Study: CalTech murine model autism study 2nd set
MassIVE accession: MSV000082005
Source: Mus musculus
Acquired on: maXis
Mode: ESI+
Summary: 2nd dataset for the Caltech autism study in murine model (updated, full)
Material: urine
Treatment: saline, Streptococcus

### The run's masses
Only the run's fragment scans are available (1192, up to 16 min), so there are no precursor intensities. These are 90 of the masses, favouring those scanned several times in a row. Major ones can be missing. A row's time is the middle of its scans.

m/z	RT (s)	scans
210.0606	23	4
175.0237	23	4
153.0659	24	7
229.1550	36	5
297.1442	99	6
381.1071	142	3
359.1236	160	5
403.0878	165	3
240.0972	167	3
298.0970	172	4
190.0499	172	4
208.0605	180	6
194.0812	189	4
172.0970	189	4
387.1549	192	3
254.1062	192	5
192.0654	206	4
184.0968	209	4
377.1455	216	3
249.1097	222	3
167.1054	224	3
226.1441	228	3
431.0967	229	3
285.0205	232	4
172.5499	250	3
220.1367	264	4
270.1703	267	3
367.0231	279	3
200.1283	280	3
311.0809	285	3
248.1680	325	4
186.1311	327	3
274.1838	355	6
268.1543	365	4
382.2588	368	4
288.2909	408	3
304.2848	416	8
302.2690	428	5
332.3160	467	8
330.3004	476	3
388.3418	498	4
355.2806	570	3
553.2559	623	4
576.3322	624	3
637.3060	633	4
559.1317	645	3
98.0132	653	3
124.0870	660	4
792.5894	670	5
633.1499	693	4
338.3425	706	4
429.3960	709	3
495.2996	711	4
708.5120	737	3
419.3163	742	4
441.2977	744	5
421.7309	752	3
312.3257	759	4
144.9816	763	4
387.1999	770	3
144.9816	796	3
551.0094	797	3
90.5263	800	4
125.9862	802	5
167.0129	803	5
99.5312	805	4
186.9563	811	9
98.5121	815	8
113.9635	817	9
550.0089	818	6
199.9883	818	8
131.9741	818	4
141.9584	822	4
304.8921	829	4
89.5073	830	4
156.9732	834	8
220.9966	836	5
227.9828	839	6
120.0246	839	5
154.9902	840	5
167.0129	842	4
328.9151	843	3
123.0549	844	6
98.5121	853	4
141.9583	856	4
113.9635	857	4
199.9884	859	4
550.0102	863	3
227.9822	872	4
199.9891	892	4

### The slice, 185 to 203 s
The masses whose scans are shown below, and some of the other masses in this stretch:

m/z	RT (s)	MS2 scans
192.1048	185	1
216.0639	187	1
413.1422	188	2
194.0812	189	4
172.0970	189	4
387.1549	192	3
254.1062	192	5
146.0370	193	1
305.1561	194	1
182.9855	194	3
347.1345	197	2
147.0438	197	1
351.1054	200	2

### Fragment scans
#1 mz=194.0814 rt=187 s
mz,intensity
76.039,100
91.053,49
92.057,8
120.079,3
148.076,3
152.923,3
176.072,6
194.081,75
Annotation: Neutral formula C10H11NO3 ([M+H]+); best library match Phenylacetylglycine, SMILES O=C(O)CN=C(O)Cc1ccccc1.
Peaks: 76.039 = C2H6NO2+; 91.053 = C7H7+ benzyl/tropylium; 176.072 = C10H10NO2+ loss of H2O; 194.081 = C10H12NO3+ (precursor)

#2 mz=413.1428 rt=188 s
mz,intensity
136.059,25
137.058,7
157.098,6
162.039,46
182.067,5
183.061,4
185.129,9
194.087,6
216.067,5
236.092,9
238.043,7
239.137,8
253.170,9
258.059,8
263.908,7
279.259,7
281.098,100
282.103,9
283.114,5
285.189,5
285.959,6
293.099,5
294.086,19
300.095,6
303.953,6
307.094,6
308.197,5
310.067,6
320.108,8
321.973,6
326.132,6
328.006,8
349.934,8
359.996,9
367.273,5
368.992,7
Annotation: Likely N6-Threonylcarbamoyladenosine, CC(O)C(NC(=O)Nc1ncnc2c1ncn2C1OC(CO)C(O)C1O)C(=O)O or a close isomer (C15H20N6O8, [M+H]+). Confidence 0.75. Likely class: Purine nucleosides.
Candidates for C15H20N6O8 [M+H]+, with the chance of each: N6-Threonylcarbamoyladenosine, CC(O)C(NC(=O)Nc1ncnc2c1ncn2C1OC(CO)C(O)C1O)C(=O)O, p=0.43; CC(O)C(NC(=O)Nc1ncnc2c1ncn2C1(CO)OCC(O)C1O)C(=O)O, p=0.10; CC(O)C(NC(=O)Nc1ncnc2c1ncn2C1(O)COC(CO)C1O)C(=O)O, p=0.05; not listed, p=0.42
Peaks: 157.098 = C7H13N2O2+; 183.061 = C4H11N2O6+; 185.129 = C9H17N2O2+; 216.067 = C12H10NO3+; 300.095 = C10H14N5O6+; 310.067 = C12H12N3O7+; 320.108 = C11H18N3O8+ loss of C4H3N3

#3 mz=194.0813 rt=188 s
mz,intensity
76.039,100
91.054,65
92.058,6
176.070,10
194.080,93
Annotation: Ion formula C10H12NO3+; adduct and structure open. Confidence 1.00. Likely class: Carboxylic acids and derivatives. May be an in-source fragment.
Peaks: 76.039 = C2H6NO2+; 91.054 = C7H7+; 176.070 = C10H10NO2+ loss of H2O; 194.080 = C10H12NO3+ (precursor)

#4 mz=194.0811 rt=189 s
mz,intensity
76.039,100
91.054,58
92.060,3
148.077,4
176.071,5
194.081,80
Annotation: Phenylacetylglycine, C10H11NO3, [M+H]+, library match (level 2). SMILES O=C(O)CN=C(O)Cc1ccccc1. (Carboxylic acids and derivatives).
Peaks: 76.039 = C2H6NO2+; 91.054 = C7H7+ benzyl/tropylium; 176.071 = C10H10NO2+ loss of H2O; 194.081 = C10H12NO3+ (precursor)

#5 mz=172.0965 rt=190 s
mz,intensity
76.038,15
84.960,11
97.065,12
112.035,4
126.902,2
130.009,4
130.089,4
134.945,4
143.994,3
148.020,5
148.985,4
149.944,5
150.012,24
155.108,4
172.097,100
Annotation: Ion formula probably C8H14NO3+.

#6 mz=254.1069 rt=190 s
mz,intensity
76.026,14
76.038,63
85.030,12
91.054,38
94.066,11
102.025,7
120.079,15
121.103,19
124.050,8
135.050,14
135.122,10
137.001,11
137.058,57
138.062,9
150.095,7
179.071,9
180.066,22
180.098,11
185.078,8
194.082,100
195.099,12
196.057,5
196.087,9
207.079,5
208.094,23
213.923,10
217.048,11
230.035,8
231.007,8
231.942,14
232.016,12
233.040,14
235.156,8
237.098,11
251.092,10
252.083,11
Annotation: No formula scored well. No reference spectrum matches.

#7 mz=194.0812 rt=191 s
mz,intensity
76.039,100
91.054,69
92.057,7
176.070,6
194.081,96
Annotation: [M+H]+ of Phenylacetylglycine (C10H11NO3); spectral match. O=C(O)CN=C(O)Cc1ccccc1. (Organic acids and derivatives / Carboxylic acids and derivatives).
Peaks: 76.039 = C2H6NO2+; 91.054 = C7H7+ benzyl/tropylium; 176.070 = C10H10NO2+ loss of H2O; 194.081 = C10H12NO3+ (precursor)

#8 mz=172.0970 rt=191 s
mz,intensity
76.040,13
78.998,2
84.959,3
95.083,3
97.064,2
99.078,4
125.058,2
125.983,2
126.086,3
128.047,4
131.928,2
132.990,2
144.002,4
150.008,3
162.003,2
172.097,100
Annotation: Likely formula C8H13NO3 ([M+H]+, ion C8H14NO3+).

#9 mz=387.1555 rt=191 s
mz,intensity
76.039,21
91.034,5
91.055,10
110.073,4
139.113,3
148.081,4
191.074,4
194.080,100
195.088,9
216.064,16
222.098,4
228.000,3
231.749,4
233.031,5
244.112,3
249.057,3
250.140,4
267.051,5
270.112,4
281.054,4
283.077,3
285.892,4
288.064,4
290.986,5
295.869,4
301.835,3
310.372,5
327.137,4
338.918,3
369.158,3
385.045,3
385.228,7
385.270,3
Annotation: Appears at about the same time as scan 1, and the two masses fit one molecule, C10H11NO3, as [M+H]+ there and [2M+H]+ here. That would make the ion C20H23N2O6+.
Peaks: 76.039 = C2H6NO2+; 91.055 = C7H7+; 195.088 = C7H15O6+; 216.064 = C9H12O6+•; 270.112 = C16H16NO3+

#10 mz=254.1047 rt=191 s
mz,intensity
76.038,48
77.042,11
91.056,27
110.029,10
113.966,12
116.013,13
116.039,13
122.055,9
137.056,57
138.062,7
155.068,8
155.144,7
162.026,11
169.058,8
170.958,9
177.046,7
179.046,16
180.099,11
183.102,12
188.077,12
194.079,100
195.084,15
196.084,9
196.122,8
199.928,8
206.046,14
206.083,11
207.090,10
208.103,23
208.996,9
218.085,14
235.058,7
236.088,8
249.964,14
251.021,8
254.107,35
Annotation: Ion formula probably C12H16NO5+. This scan alone may not settle the call.

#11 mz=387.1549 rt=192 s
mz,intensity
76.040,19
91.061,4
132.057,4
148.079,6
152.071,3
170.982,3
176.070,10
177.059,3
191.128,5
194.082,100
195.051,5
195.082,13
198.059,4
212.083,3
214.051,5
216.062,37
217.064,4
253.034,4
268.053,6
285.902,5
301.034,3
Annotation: Comes out with scan 1, and together they fit one molecule, C10H11NO3, as [M+H]+ there and [2M+H]+ here. That would make the ion C20H23N2O6+.
Peaks: 76.040 = C2H6NO2+; 176.070 = C10H10NO2+; 194.082 = C10H12NO3+; 214.051 = C12H8NO3+; 216.062 = C9H12O6+•

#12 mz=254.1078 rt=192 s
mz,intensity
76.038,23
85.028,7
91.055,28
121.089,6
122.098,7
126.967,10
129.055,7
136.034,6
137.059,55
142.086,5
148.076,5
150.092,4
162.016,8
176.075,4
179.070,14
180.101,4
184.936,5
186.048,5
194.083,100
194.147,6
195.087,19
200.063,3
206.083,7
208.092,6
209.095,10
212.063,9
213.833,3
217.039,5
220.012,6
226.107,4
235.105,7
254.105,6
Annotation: No formula scored well. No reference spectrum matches.

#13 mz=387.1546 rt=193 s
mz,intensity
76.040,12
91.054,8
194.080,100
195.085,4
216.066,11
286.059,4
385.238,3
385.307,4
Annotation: Appears at about the same time as scan 1, and together they fit one molecule, C10H11NO3, as [M+H]+ there and [2M+H]+ here. That would make the ion C20H23N2O6+.
Peaks: 76.040 = C2H6NO2+; 91.054 = C7H7+; 194.080 = C10H12NO3+; 216.066 = C12H10NO3+

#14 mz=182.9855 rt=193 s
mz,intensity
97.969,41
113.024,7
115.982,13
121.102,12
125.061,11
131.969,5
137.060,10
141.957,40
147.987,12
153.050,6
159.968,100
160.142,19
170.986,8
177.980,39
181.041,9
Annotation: Reads as inorganic or metal-containing ion. Confidence 0.80.

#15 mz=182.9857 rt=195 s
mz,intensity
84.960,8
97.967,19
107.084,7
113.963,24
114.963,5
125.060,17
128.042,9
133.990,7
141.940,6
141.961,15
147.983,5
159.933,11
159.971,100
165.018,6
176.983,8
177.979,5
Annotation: Reads as inorganic or metal-containing ion. Confidence 0.80.

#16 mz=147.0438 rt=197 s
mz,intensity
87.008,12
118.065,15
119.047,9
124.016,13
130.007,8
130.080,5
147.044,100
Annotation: Ion formula probably C9H7O2+. This scan alone may not settle the call.

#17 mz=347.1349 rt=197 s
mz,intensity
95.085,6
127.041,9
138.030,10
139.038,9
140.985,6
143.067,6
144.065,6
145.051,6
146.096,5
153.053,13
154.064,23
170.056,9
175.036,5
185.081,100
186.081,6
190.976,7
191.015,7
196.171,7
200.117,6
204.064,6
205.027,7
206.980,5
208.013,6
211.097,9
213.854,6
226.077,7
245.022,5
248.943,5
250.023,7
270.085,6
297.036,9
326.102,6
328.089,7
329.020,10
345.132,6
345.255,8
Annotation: Likely formula C15H22O9 ([M+H]+, ion C15H23O9+). Confidence 0.81.
Peaks: 95.085 = C7H11+; 145.051 = C6H9O4+; 154.064 = C8H10O3+•; 185.081 = C9H13O4+; 211.097 = C11H15O4+

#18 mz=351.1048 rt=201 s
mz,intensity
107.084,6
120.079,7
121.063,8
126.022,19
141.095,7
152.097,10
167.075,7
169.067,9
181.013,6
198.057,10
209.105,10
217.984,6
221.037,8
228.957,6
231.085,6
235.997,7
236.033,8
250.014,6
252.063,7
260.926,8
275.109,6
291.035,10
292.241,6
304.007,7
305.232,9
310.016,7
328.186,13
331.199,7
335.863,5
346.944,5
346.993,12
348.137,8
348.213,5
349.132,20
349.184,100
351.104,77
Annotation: Ion formula probably C15H20NaO8+. This scan alone may not settle the call. Some main peaks are unassigned, so the spectrum may be mixed.

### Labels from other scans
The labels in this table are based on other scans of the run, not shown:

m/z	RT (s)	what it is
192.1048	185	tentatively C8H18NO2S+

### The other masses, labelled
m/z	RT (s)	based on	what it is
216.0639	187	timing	probably [M+Na]+ of the molecule that gives 194.0812 (putatively Phenylacetylglycine)
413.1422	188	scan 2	likely N6-Threonylcarbamoyladenosine or an isomer, C15H20N6O8 [M+H]+
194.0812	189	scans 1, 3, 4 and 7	putatively Phenylacetylglycine, C10H11NO3 [M+H]+
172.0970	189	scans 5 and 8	probably C8H13NO3 [M+H]+
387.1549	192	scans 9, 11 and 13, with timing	probably [2M+H]+ of the molecule that gives 194.0812 (putatively Phenylacetylglycine)
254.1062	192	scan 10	tentatively C12H16NO5+
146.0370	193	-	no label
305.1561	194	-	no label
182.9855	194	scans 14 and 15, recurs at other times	probably an inorganic or metal-containing ion (perhaps background, or a peak's tail)
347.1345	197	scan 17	probably C15H22O9 [M+H]+
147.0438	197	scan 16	tentatively C9H7O2+
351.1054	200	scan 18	tentatively C15H20NaO8+ (the spectrum may be mixed)

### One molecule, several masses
- At 189 s, 3 masses probably come from one molecule, putatively Phenylacetylglycine (C10H11NO3): 194.0812 [M+H]+, 216.0639 [M+Na]+ and 387.1549 [2M+H]+.